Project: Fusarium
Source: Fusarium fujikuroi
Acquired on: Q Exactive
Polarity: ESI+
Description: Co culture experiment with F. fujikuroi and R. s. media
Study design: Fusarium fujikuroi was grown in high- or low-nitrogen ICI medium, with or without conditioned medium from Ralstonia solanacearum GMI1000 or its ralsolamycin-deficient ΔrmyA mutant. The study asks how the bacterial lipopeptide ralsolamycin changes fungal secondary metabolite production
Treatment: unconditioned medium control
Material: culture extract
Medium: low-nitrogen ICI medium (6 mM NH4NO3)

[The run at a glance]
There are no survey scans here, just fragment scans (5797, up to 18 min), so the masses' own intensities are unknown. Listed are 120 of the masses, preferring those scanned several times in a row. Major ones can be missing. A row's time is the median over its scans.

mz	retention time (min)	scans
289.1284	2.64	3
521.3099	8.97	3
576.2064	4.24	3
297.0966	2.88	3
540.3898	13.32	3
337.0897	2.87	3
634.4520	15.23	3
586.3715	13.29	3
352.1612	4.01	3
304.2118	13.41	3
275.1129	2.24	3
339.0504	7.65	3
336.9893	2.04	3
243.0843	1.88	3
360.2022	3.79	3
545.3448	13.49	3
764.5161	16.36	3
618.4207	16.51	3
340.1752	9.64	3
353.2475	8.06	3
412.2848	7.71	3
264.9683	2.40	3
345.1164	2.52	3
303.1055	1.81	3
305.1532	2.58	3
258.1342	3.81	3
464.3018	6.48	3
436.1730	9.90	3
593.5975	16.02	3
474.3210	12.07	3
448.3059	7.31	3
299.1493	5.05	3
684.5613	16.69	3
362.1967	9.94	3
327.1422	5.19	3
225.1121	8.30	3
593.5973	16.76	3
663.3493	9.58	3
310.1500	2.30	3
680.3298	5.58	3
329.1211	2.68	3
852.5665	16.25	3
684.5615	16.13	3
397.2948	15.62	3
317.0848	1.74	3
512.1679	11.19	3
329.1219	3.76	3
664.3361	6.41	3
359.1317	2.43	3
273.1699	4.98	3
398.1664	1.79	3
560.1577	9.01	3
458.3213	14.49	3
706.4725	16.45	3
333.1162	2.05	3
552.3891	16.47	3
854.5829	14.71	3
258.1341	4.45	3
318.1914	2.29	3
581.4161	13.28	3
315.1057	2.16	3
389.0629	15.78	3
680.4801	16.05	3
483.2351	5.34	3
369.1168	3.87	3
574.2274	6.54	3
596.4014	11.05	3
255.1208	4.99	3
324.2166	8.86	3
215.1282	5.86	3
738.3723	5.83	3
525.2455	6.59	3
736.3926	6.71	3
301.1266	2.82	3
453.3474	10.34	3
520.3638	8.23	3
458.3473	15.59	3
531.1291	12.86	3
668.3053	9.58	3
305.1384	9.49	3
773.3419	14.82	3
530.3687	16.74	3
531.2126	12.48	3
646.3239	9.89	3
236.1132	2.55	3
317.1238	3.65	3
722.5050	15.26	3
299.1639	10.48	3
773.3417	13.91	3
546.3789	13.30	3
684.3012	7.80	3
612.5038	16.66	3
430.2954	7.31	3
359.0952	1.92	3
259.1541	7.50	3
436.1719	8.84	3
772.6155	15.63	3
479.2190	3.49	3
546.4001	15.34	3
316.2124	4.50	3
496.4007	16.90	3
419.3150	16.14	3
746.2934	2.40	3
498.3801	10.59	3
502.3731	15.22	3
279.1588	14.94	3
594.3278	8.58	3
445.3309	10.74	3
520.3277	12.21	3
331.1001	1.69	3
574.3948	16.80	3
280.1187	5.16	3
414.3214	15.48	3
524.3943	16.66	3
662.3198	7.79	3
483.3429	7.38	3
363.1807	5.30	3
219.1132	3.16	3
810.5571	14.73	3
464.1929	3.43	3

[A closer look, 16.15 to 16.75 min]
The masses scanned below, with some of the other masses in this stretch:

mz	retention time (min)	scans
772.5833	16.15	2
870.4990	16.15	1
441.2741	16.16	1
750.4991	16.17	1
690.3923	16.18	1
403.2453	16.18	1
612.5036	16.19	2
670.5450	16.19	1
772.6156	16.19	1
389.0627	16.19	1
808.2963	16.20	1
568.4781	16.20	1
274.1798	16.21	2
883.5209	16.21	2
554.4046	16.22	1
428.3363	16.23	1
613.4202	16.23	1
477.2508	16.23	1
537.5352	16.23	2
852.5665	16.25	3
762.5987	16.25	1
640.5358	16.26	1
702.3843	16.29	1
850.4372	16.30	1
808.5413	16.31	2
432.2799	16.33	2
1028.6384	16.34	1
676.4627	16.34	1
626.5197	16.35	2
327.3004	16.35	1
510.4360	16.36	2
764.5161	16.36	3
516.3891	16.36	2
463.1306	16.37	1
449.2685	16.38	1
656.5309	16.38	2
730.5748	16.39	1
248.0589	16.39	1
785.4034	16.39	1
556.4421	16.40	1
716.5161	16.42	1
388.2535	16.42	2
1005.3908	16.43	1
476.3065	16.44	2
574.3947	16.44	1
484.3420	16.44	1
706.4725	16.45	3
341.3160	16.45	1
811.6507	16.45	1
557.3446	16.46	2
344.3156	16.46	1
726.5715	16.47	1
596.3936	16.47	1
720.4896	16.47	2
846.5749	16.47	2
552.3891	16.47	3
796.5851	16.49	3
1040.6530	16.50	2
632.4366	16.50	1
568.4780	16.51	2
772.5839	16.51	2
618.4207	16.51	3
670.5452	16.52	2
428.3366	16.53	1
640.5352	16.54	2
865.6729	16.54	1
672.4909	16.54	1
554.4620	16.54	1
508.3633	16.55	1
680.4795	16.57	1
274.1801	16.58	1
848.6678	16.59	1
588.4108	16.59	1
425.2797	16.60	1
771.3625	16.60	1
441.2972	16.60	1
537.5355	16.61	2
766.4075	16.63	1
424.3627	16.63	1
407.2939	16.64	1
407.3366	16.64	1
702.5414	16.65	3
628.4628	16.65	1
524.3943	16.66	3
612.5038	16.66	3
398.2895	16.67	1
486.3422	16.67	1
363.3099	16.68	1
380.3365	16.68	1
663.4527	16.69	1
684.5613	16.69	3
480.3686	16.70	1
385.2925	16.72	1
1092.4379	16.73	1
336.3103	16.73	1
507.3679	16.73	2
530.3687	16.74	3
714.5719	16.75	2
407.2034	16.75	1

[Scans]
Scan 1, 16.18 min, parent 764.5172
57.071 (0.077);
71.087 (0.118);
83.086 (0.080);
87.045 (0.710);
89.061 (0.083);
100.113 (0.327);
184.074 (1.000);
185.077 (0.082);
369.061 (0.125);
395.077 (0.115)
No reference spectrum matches. No confident formula. Small ions: 100.113 C6H14N+, 89.061 C4H9O2+, 87.045 C4H7O2+, 83.086 C6H11+, 71.087 C5H11+, 57.071 C4H9+.

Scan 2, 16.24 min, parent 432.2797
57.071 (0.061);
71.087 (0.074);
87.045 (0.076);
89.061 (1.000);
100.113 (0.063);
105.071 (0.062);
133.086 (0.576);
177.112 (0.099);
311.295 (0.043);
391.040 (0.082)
Tentatively Nonaethylene glycol, OCCOCCOCCOCCOCCOCCOCCOCCOCCO (C18H38O10, [M+NH4]+). Class: Organooxygen compounds.
Chance of each structure for C18H38O10 [M+NH4]+: Nonaethylene glycol, OCCOCCOCCOCCOCCOCCOCCOCCOCCO (66%); not listed (34%)
Peaks: 177.112 C8H17O4+; 133.086 C6H13O3+; 105.071 C8H9+; 89.061 C4H9O2+; 87.045 C4H7O2+; 71.087 C5H11+; 57.071 C4H9+

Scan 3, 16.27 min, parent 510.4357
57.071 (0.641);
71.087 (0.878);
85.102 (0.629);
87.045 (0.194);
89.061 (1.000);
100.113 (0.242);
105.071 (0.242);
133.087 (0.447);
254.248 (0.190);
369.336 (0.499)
Ion formula C27H60NO7+; adduct and structure open. Class: Organooxygen compounds.
Peaks: 254.248 C16H32NO+; 105.071 C8H9+; 87.045 C4H7O2+; 85.102 C6H13+; 71.087 C5H11+; 57.071 C4H9+

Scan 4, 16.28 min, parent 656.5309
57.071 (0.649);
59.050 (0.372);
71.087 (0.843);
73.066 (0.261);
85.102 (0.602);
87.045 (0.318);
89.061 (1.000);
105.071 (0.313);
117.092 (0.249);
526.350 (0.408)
Ion formula C34H74NO10+; adduct and structure open. Class: Organooxygen compounds.
Peaks: 117.092 C6H13O2+; 105.071 C8H9+; 87.045 C4H7O2+; 85.102 C6H13+; 73.066 C4H9O+; 71.087 C5H11+; 59.050 C3H7O+; 57.071 C4H9+

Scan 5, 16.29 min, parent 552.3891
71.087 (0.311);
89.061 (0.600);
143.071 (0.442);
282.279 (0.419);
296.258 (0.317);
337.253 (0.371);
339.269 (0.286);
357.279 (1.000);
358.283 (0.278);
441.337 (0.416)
Best ion formula, uncertain: C31H54NO7+.
Peaks: 441.337 C29H45O3+; 357.279 C24H37O2+; 296.258 C18H34NO2+; 282.279 C18H36NO+; 143.071 C7H11O3+; 71.087 C5H11+

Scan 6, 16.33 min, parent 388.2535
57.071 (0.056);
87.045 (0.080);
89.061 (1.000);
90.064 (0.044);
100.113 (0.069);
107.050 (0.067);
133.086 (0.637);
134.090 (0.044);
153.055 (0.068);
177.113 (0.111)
Likely Octaethylene glycol, OCCOCCOCCOCCOCCOCCOCCOCCO (C16H34O9, [M+NH4]+). Class: Organooxygen compounds. This scan alone may not settle the call.
Chance of each structure for C16H34O9 [M+NH4]+: Octaethylene glycol, OCCOCCOCCOCCOCCOCCOCCOCCO (83%); not listed (17%)
Peaks: 177.113 C8H17O4+; 153.055 C8H9O3+; 133.086 C6H13O3+; 107.050 C7H7O+; 89.061 C4H9O2+; 87.045 C4H7O2+; 57.071 C4H9+

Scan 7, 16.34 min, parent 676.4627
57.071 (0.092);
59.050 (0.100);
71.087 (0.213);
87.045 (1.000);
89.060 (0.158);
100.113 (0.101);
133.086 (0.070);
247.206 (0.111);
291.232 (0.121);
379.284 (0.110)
Tentatively CCCCCCCCCc1ccc(OCCOCCOCCOCCOCCOCCOCCOCCOCCOC(C)=O)cc1 or a related isomer (C35H62O11, [M+NH4]+). Class: Phenol ethers.
Chance of each structure for C35H62O11 [M+NH4]+: CCCCCCCCCc1ccc(OCCOCCOCCOCCOCCOCCOCCOCCOCCOC(C)=O)cc1 (37%); CCCCCCCCCc1ccc(OCCOCCOCCOCCOCCOCCOCCOCCOCCC(=O)OC)cc1 (10%); CCCCCCCCCc1ccc(OCCOCCOCCOCCOCCOCCOCCOCCOCCOCC=O)cc1 (4%); not listed (49%)
Peaks: 379.284 C23H39O4+; 291.232 C19H31O2+; 247.206 C17H27O+; 133.086 C6H13O3+; 89.060 C4H9O2+; 87.045 C4H7O2+; 71.087 C5H11+; 59.050 C3H7O+; 57.071 C4H9+

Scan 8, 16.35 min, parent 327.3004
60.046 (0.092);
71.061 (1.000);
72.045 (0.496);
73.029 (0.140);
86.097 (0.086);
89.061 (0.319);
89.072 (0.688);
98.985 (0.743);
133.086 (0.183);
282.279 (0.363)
Ion C19H39N2O2+, likely [M+H]+ of C19H38N2O2; structure open.
Peaks: 282.279 C18H36NO+; 89.072 C3H9N2O+; 86.097 C5H12N+; 73.029 C3H5O2+; 72.045 C3H6NO+; 71.061 C3H7N2+

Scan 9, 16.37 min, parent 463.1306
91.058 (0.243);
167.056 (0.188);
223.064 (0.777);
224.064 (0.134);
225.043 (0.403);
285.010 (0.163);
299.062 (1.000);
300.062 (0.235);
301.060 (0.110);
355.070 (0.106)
Reads as siloxane background ion.

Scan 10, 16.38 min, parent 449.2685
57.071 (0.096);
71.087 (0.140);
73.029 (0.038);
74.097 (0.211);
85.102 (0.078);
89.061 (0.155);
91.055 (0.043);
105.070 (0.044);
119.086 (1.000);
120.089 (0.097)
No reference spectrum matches. No confident formula. Small ions: 119.086 C9H11+, 89.061 C4H9O2+, 85.102 C6H13+, 74.097 C4H12N+, 71.087 C5H11+, 57.071 C4H9+. Commonly read as 89.061 (polyethylene glycol unit), though other structures fit.

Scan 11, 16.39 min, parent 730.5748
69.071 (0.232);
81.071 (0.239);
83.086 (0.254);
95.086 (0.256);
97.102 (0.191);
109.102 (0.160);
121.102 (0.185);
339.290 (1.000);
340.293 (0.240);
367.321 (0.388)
Ion formula C41H81NO7P+; adduct and structure open. Class: Glycerophospholipids.
Peaks: 367.321 C23H43O3+; 339.290 C21H39O3+; 121.102 C9H13+; 109.102 C8H13+; 97.102 C7H13+; 95.086 C7H11+; 83.086 C6H11+; 81.071 C6H9+; 69.071 C5H9+

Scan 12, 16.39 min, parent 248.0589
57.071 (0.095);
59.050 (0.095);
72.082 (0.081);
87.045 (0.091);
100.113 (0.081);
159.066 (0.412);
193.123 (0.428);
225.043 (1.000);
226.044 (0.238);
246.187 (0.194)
Reads as siloxane background ion.

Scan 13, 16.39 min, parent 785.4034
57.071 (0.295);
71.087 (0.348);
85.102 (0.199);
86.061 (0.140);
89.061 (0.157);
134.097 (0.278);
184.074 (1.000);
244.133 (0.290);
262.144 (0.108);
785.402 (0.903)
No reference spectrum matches. No confident formula. Small ions: 134.097 C9H12N+, 89.061 C4H9O2+, 86.061 C4H8NO+, 85.102 C6H13+, 71.087 C5H11+, 57.071 C4H9+. Commonly read as 89.061 (polyethylene glycol unit), though other structures fit.

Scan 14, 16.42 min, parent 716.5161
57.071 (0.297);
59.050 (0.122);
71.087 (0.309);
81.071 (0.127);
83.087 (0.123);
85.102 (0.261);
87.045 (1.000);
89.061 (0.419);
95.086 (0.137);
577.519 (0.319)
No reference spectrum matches. Ranked ion formulas (unconfirmed): C39H74NO8S+ 0.10. Small ions: 95.086 C7H11+, 89.061 C4H9O2+, 87.045 C4H7O2+, 85.102 C6H13+, 83.087 C6H11+, 81.071 C6H9+, 71.087 C5H11+, 59.050 C3H7O+, 57.071 C4H9+. Commonly read as 89.061 (polyethylene glycol unit), though other structures fit.

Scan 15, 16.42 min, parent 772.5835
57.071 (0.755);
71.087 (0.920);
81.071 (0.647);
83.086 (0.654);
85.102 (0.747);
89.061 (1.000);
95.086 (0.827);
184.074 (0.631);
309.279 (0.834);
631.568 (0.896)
Ion formula C43H83NO8P+; adduct and structure open. Class: Glycerophospholipids.
Peaks: 631.568 C41H75O4+; 309.279 C20H37O2+; 184.074 C5H15NO4P+; 95.086 C7H11+; 85.102 C6H13+; 83.086 C6H11+; 81.071 C6H9+; 71.087 C5H11+; 57.071 C4H9+

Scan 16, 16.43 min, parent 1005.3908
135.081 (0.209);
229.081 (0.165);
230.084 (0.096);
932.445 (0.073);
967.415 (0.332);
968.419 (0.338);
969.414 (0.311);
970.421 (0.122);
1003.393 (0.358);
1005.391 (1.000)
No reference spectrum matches. No confident formula. Precursor loses HCl to 969.414. Small ions: 135.081 C9H11O+.

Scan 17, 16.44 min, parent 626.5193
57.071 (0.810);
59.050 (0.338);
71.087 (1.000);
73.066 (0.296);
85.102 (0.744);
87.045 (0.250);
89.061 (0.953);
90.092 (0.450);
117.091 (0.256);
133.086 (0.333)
Ion formula C33H72NO9+; adduct and structure open. Class: Organooxygen compounds.
Peaks: 117.091 C6H13O2+; 87.045 C4H7O2+; 85.102 C6H13+; 73.066 C4H9O+; 71.087 C5H11+; 59.050 C3H7O+; 57.071 C4H9+

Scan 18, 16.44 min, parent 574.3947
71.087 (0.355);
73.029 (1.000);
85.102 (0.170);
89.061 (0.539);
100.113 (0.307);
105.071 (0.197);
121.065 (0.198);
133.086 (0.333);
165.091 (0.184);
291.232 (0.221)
Ion formula C30H56NO9+; adduct and structure open.
Peaks: 291.232 C19H31O2+; 165.091 C10H13O2+; 133.086 C6H13O3+; 121.065 C8H9O+; 105.071 C8H9+; 89.061 C4H9O2+; 85.102 C6H13+; 73.029 C3H5O2+; 71.087 C5H11+

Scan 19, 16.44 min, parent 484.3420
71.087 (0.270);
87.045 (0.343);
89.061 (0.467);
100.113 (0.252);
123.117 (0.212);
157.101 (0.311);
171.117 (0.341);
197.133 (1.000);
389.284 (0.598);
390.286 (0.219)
Ion formula C30H46NO4+; adduct and structure open.
Peaks: 389.284 C28H37O+; 197.133 C15H17+; 171.117 C13H15+; 157.101 C12H13+; 123.117 C9H15+; 87.045 C4H7O2+; 71.087 C5H11+

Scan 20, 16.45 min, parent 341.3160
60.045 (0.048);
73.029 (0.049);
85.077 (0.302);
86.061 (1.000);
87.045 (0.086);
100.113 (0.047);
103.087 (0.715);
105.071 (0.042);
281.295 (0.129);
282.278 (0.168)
Ion C20H41N2O2+, likely [M+H]+ of C20H40N2O2; structure open.
Chance of each structure for C20H40N2O2 [M+H]+: CCCCCCCCCCCCCCCC(=O)NCCNC(C)=O (in silico) (20%); not listed (80%)
Peaks: 281.295 C18H37N2+; 105.071 C8H9+; 103.087 C4H11N2O+; 100.113 C6H14N+; 87.045 C4H7O2+; 86.061 C4H8NO+; 85.077 C4H9N2+; 73.029 C3H5O2+; 60.045 C2H6NO+

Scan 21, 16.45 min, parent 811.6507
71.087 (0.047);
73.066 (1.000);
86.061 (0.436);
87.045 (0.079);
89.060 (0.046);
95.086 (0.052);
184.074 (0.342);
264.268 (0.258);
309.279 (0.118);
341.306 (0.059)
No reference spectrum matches. No confident formula. Small ions: 95.086 C7H11+, 87.045 C4H7O2+, 86.061 C4H8NO+, 73.066 C4H9O+.

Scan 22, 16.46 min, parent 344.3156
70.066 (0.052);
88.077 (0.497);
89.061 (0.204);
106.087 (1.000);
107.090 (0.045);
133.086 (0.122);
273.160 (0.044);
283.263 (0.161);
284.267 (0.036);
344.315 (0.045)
Likely N,N-bis(2-hydroxyethyl)hexadecanamide, CCCCCCCCCCCCCCCC(=O)N(CCO)CCO or a close isomer (C20H41NO3, [M+H]+). Class: Fatty Acyls.
Peaks: 344.315 C20H42NO3+ precursor; 283.263 C18H35O2+; 106.087 C4H12NO2+; 88.077 C4H10NO+; 70.066 C4H8N+

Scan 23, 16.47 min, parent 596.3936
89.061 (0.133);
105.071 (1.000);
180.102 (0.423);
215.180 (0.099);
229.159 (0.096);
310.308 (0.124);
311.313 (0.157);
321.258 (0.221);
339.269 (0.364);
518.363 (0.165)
Ion C36H54NO6+, likely [M+H]+ of C36H53NO6; structure open. Class: Steroids and steroid derivatives.
Peaks: 518.363 C34H48NO3+; 339.269 C24H35O+; 321.258 C24H33+; 229.159 C16H21O+; 215.180 C16H23+; 180.102 C10H14NO2+; 105.071 C8H9+

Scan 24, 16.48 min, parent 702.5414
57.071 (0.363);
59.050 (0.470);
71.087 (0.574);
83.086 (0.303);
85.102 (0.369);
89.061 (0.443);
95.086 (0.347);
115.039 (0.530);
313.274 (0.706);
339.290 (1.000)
Ion formula C39H77NO7P+; adduct and structure open. Class: Glycerophospholipids.
Peaks: 339.290 C21H39O3+; 313.274 C19H37O3+; 115.039 C5H7O3+; 95.086 C7H11+; 85.102 C6H13+; 83.086 C6H11+; 71.087 C5H11+; 59.050 C3H7O+; 57.071 C4H9+

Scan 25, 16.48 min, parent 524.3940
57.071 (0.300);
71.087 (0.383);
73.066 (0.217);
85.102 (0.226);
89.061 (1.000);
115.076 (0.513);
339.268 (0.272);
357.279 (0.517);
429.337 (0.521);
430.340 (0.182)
Ion C30H54NO6+, likely [M+NH4]+ of C30H50O6; structure open. Class: Steroids and steroid derivatives.
Peaks: 429.337 C28H45O3+; 115.076 C6H11O2+; 85.102 C6H13+; 73.066 C4H9O+; 71.087 C5H11+; 57.071 C4H9+

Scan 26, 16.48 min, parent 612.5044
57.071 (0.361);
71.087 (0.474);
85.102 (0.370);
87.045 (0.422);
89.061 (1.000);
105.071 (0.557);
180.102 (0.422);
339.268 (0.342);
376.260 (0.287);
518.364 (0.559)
Ion formula C32H70NO9+; adduct and structure open. Class: Organooxygen compounds.
Peaks: 180.102 C10H14NO2+; 105.071 C8H9+; 87.045 C4H7O2+; 85.102 C6H13+; 71.087 C5H11+; 57.071 C4H9+

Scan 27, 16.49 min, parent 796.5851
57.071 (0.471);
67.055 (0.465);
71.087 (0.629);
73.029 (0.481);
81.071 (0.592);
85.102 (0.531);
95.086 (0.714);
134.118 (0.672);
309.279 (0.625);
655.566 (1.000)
Fragments are those of a phosphatidylethanolamine. Mass fits PE 40:4, C45H82NO8P, as [M+H]+.
Peaks: 655.566 C43H75O4+; 309.279 C20H37O2+; 134.118 C6H16NO2+; 95.086 C7H11+; 85.102 C6H13+; 81.071 C6H9+; 73.029 C3H5O2+; 71.087 C5H11+; 67.055 C5H7+; 57.071 C4H9+

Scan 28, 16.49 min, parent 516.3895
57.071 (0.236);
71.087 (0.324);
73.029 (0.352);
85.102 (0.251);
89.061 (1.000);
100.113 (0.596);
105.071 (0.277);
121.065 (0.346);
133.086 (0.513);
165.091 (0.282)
Ion formula C28H54NO7+; adduct and structure open.
Peaks: 165.091 C10H13O2+; 121.065 C8H9O+; 105.071 C8H9+; 85.102 C6H13+; 73.029 C3H5O2+; 71.087 C5H11+; 57.071 C4H9+

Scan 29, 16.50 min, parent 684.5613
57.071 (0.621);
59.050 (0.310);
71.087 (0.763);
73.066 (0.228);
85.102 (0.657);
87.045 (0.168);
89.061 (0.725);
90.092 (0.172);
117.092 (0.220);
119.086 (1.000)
Ion C36H78NO10+, likely [M+NH4]+ of C36H74O10; structure open. Class: Organooxygen compounds.
Chance of each structure for C36H74O10 [M+NH4]+: CCCCCCCCCCCCOCC(C)OCC(C)OCC(C)OCC(C)OCC(C)OCC(C)OCCOCCOCCO (23%); CCCCCCCCCCCCCCCCCCOCCOCCOCCOCCOCCOCCOCCOCCOCCO (6%); CCCCCCCCCCCCCCOCC(C)OCC(C)OCC(C)OCC(C)OCCOCCOCCOCCOCCO (4%); not listed (67%)
Peaks: 119.086 C9H11+; 117.092 C6H13O2+; 87.045 C4H7O2+; 85.102 C6H13+; 73.066 C4H9O+; 71.087 C5H11+; 59.050 C3H7O+; 57.071 C4H9+

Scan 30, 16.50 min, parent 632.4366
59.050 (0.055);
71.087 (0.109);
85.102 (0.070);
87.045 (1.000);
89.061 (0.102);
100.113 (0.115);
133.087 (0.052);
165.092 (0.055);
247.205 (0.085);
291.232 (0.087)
Likely CCCCCCCCCc1ccc(OCCOCCOCCOCCOCCOCCOCCOCCOC(C)=O)cc1 (C33H58O10, [M+NH4]+). Class: Phenol ethers.
Chance of each structure for C33H58O10 [M+NH4]+: CCCCCCCCCc1ccc(OCCOCCOCCOCCOCCOCCOCCOCCOC(C)=O)cc1 (70%); CCCCCCCCCc1ccc(OCCOCCOCCOCCOCCOCCOCCOCCC(=O)OC)cc1 (4%); not listed (26%)
Peaks: 291.232 C19H31O2+; 247.205 C17H27O+; 165.092 C10H13O2+; 133.087 C6H13O3+; 89.061 C4H9O2+; 87.045 C4H7O2+; 85.102 C6H13+; 71.087 C5H11+; 59.050 C3H7O+

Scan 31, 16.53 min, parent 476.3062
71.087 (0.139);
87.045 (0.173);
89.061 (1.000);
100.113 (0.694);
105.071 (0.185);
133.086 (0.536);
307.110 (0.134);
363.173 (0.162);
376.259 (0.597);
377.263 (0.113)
Ion formula C20H46NO11+; adduct and structure open. Class: Organooxygen compounds.
Peaks: 133.086 C6H13O3+; 105.071 C8H9+; 89.061 C4H9O2+; 87.045 C4H7O2+; 71.087 C5H11+

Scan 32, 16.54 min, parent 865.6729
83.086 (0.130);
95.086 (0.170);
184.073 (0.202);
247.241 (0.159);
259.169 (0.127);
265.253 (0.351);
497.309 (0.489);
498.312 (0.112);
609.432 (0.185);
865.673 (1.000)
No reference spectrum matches. No confident formula. Small ions: 95.086 C7H11+, 83.086 C6H11+.

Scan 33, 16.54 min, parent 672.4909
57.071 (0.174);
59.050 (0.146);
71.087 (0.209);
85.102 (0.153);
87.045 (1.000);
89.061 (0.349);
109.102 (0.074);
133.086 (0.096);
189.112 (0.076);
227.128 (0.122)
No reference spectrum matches. No confident formula. Small ions: 109.102 C8H13+, 89.061 C4H9O2+, 87.045 C4H7O2+, 85.102 C6H13+, 71.087 C5H11+, 59.050 C3H7O+, 57.071 C4H9+. Commonly read as 89.061 (polyethylene glycol unit), though other structures fit.

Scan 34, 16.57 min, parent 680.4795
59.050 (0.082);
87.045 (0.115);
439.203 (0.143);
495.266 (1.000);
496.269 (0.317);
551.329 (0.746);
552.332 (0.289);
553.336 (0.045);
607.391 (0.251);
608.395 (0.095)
Likely Tris(2,4-di-tert-butylphenyl)phosphate, CC(C)(C)c1ccc(OP(=O)(Oc2ccc(C(C)(C)C)cc2C(C)(C)C)Oc2ccc(C(C)(C)C)cc2C(C)(C)C)c(C(C)(C)C)c1 (C42H63O4P, [M+NH4]+). Class: Organic phosphoric acids and derivatives.
Chance of each structure for C42H63O4P [M+NH4]+: Tris(2,4-di-tert-butylphenyl)phosphate, CC(C)(C)c1ccc(OP(=O)(Oc2ccc(C(C)(C)C)cc2C(C)(C)C)Oc2ccc(C(C)(C)C)cc2C(C)(C)C)c(C(C)(C)C)c1 (78%); not listed (22%)
Peaks: 607.391 C38H56O4P+; 551.329 C34H48O4P+; 495.266 C30H40O4P+; 439.203 C26H32O4P+; 59.050 C3H7O+

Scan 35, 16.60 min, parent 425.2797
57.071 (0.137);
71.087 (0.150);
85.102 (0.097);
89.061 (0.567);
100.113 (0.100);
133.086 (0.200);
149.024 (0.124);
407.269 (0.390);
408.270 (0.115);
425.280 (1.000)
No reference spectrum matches. No confident formula. Small ions: 100.113 C6H14N+, 89.061 C4H9O2+, 85.102 C6H13+, 71.087 C5H11+, 57.071 C4H9+. Commonly read as 89.061 (polyethylene glycol unit), though other structures fit.

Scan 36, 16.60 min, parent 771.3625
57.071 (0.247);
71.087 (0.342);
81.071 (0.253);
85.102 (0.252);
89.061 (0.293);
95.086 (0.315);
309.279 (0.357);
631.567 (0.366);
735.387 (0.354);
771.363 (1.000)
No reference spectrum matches. No confident formula. Precursor loses HCl to 735.387. Small ions: 95.086 C7H11+, 89.061 C4H9O2+, 85.102 C6H13+, 81.071 C6H9+, 71.087 C5H11+, 57.071 C4H9+. Commonly read as 89.061 (polyethylene glycol unit), though other structures fit.

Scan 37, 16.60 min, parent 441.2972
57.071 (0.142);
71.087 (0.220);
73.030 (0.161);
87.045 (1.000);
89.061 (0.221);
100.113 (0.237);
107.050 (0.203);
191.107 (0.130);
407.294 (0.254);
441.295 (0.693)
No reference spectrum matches. Ranked ion formulas (unconfirmed): C23H41N2O6+ 0.09. Small ions: 100.113 C6H14N+, 89.061 C4H9O2+, 87.045 C4H7O2+, 73.030 C3H5O2+, 71.087 C5H11+, 57.071 C4H9+. Commonly read as 89.061 (polyethylene glycol unit), though other structures fit.

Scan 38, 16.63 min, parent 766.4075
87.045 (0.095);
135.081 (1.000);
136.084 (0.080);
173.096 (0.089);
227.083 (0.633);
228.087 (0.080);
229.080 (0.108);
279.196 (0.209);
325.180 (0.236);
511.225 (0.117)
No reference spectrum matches. No confident formula. Small ions: 87.045 C4H7O2+.

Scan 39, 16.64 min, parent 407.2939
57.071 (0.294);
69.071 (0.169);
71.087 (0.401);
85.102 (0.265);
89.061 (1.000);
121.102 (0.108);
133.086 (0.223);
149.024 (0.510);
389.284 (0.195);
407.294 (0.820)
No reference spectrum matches. Ranked ion formulas (unconfirmed): C20H43N2O4S+ 0.90. The first would be C20H42N2O4S as [M+H]+. Assuming C20H43N2O4S+: assigned product ions: 389.284 C20H41N2O3S+, 121.102 C9H13+, 85.102 C6H13+, 71.087 C5H11+, 69.071 C5H9+, 57.071 C4H9+. Precursor loses H2O to 389.284.

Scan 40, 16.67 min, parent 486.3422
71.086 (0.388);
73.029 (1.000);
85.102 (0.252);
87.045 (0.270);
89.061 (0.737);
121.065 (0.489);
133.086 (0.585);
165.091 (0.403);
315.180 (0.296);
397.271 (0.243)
Ion C26H48NO7+, likely [M+NH4]+ of C26H44O7; structure open.
Peaks: 315.180 C16H27O6+; 165.091 C10H13O2+; 121.065 C8H9O+; 87.045 C4H7O2+; 85.102 C6H13+; 73.029 C3H5O2+; 71.086 C5H11+

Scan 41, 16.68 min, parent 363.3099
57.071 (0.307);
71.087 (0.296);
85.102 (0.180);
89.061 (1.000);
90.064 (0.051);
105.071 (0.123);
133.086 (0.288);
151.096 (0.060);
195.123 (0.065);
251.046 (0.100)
C20H42O5, [M+H]+: 3,6,9,12-Tetraoxatetracosan-1-ol or an isomer (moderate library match). C(O)COCCOCCOCCOCCCCCCCCCCCC Chain, branch and double-bond positions are not determined.
Peaks: 195.123 C8H19O5+; 151.096 C6H15O4+; 85.102 C6H13+; 71.087 C5H11+; 57.071 C4H9+

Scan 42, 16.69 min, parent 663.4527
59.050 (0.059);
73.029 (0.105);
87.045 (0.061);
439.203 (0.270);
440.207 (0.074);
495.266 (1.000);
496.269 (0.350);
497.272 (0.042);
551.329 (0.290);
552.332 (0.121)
Likely Tris(2,4-di-tert-butylphenyl)phosphate, CC(C)(C)c1ccc(OP(=O)(Oc2ccc(C(C)(C)C)cc2C(C)(C)C)Oc2ccc(C(C)(C)C)cc2C(C)(C)C)c(C(C)(C)C)c1 (C42H63O4P, [M+H]+). Class: Organic phosphoric acids and derivatives.
Chance of each structure for C42H63O4P [M+H]+: Tris(2,4-di-tert-butylphenyl)phosphate, CC(C)(C)c1ccc(OP(=O)(Oc2ccc(C(C)(C)C)cc2C(C)(C)C)Oc2ccc(C(C)(C)C)cc2C(C)(C)C)c(C(C)(C)C)c1 (82%); not listed (18%)
Peaks: 551.329 C34H48O4P+; 495.266 C30H40O4P+; 439.203 C26H32O4P+; 59.050 C3H7O+

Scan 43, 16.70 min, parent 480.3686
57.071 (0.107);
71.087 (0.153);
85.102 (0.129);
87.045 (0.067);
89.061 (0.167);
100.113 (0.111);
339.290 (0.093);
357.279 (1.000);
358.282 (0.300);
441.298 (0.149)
Best ion formula, uncertain: C28H50NO5+. Much of the strong signal is not assigned to this ion.

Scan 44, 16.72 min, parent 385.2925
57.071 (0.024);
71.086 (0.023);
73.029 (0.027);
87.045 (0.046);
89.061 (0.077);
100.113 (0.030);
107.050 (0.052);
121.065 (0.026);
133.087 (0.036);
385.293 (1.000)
Appears at about the same time as scan 41, and together they fit one molecule, C20H42O5, as [M+H]+ there and [M+Na]+ here. Tentatively 3,6,9,12-Tetraoxatetracosan-1-ol, CCCCCCCCCCCCOCCOCCOCCOCCO or a related isomer (C20H42O5, [M+Na]+). Class: Organooxygen compounds. This ion alone may not settle the call.
Peaks: 385.293 C20H42NaO5+ precursor; 121.065 C8H9O+; 107.050 C7H7O+; 87.045 C4H7O2+; 73.029 C3H5O2+; 71.086 C5H11+; 57.071 C4H9+

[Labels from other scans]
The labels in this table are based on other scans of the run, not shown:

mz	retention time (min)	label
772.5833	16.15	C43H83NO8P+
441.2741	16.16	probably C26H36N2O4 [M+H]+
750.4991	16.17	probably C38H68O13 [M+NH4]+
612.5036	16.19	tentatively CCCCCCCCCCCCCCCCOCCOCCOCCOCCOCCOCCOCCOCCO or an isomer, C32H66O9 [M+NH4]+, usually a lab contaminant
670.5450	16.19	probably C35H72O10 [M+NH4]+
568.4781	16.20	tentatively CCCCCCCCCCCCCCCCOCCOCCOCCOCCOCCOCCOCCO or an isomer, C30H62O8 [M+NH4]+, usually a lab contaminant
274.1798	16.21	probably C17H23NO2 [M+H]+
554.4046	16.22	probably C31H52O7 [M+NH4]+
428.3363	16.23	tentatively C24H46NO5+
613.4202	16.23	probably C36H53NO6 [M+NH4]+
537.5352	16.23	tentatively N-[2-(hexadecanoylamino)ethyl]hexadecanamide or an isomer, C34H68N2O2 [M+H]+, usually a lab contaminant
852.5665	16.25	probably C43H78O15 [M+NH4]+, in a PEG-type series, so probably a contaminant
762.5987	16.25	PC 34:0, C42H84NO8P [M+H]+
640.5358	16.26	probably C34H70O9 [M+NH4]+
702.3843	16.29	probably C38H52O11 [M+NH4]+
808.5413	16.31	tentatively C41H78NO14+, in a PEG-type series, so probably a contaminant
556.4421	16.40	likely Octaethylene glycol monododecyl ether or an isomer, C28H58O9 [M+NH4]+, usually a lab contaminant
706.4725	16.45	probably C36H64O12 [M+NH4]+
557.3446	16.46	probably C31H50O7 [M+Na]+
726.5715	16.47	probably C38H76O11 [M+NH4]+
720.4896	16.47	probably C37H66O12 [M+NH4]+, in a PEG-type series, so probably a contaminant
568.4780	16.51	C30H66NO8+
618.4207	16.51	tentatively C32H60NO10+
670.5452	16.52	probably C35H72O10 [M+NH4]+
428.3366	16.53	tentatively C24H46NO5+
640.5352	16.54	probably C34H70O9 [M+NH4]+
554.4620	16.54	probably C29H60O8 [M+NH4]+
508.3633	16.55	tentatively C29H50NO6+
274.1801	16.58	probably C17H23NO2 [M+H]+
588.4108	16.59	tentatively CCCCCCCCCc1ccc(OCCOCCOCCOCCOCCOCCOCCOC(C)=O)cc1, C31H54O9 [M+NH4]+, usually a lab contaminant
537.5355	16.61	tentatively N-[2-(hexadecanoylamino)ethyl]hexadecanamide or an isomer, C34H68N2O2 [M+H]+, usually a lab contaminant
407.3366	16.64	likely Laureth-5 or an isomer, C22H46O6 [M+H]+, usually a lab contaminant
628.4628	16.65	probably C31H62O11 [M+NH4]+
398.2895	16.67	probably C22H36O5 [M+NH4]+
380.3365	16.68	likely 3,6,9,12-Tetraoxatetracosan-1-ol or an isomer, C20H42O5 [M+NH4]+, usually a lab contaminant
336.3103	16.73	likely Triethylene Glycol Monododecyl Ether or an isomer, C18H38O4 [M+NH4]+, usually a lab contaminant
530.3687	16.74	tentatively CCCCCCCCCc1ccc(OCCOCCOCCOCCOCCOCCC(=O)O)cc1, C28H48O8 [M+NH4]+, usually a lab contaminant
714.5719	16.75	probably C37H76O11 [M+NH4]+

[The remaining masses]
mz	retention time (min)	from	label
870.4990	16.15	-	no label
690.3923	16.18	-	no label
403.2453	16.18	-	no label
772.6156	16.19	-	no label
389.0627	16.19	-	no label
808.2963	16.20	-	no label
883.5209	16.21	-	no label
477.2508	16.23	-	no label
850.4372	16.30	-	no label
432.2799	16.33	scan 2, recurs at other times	tentatively Nonaethylene glycol, C18H38O10 [M+NH4]+, usually a lab contaminant (perhaps background, or a peak's tail)
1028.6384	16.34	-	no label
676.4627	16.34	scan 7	tentatively CCCCCCCCCc1ccc(OCCOCCOCCOCCOCCOCCOCCOCCOCCOC(C)=O)cc1 or an isomer, C35H62O11 [M+NH4]+, usually a lab contaminant
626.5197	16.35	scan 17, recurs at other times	C33H72NO9+ (perhaps background, or a peak's tail)
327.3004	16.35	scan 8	probably C19H38N2O2 [M+H]+
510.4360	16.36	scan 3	C27H60NO7+
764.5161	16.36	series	probably a PEG-type polymer or detergent, one of a series 44.026 Da apart in neutral mass
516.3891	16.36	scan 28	C28H54NO7+
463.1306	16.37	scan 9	probably a siloxane background ion
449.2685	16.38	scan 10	no label
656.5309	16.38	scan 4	C34H74NO10+
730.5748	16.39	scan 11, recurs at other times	C41H81NO7P+ (perhaps background, or a peak's tail)
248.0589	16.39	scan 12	probably a siloxane background ion
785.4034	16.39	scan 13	no label
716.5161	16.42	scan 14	no label
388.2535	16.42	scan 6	likely Octaethylene glycol, C16H34O9 [M+NH4]+, usually a lab contaminant
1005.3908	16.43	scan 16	no label
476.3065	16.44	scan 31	C20H46NO11+
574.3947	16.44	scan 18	C30H56NO9+
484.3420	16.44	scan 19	C30H46NO4+
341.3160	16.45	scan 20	probably C20H40N2O2 [M+H]+
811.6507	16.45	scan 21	no label
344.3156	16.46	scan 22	likely N,N-bis(2-hydroxyethyl)hexadecanamide or an isomer, C20H41NO3 [M+H]+, usually a lab contaminant
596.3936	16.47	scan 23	probably C36H53NO6 [M+H]+
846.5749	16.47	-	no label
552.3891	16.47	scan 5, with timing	probably [M+NH4]+ of the molecule that gives 557.3446 (C31H50O7)
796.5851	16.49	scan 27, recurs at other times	PE 40:4, C45H82NO8P [M+H]+ (perhaps background, or a peak's tail)
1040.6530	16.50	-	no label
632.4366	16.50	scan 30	likely CCCCCCCCCc1ccc(OCCOCCOCCOCCOCCOCCOCCOCCOC(C)=O)cc1, C33H58O10 [M+NH4]+, usually a lab contaminant
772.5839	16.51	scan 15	C43H83NO8P+
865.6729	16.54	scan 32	no label
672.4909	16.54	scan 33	no label
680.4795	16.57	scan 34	likely Tris(2,4-di-tert-butylphenyl)phosphate, C42H63O4P [M+NH4]+, usually a lab contaminant
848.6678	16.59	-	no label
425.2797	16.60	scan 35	no label
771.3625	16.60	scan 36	no label
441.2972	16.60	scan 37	no label
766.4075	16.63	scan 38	no label
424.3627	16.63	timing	probably [M+NH4]+ of the molecule that gives 407.3366 (likely Laureth-5 or an isomer), usually a lab contaminant
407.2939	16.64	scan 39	no label
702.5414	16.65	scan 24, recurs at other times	C39H77NO7P+ (perhaps background, or a peak's tail)
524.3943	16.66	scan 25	probably C30H50O6 [M+NH4]+
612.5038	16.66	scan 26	C32H70NO9+
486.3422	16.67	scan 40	probably C26H44O7 [M+NH4]+
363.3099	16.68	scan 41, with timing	probably [M+H]+ of the molecule that gives 380.3365 (likely 3,6,9,12-Tetraoxatetracosan-1-ol or an isomer), usually a lab contaminant
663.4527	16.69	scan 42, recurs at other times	likely Tris(2,4-di-tert-butylphenyl)phosphate, C42H63O4P [M+H]+, usually a lab contaminant (perhaps background, or a peak's tail)
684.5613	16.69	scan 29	probably C36H74O10 [M+NH4]+
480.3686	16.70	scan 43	tentatively C28H50NO5+ (the spectrum may be mixed)
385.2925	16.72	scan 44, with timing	probably [M+Na]+ of the molecule that gives 380.3365 (likely 3,6,9,12-Tetraoxatetracosan-1-ol or an isomer), usually a lab contaminant
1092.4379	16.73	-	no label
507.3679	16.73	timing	probably [M+H]+ of the molecule that gives 524.3943 (C30H50O6)
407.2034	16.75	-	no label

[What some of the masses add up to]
- At 16.46 min, 2 masses probably come from one molecule, C31H50O7: 557.3446 [M+Na]+ and 552.3891 [M+NH4]+.
- At 16.64 min, 2 masses probably come from one molecule, likely Laureth-5 or an isomer (C22H46O6), usually a lab contaminant: 407.3366 [M+H]+ and 424.3627 [M+NH4]+.
- At 16.66 min, 2 masses probably come from one molecule, C30H50O6: 524.3943 [M+NH4]+ and 507.3679 [M+H]+.
- At 16.68 min, 3 masses probably come from one molecule, likely 3,6,9,12-Tetraoxatetracosan-1-ol or an isomer (C20H42O5), usually a lab contaminant: 380.3365 [M+NH4]+, 363.3099 [M+H]+ and 385.2925 [M+Na]+.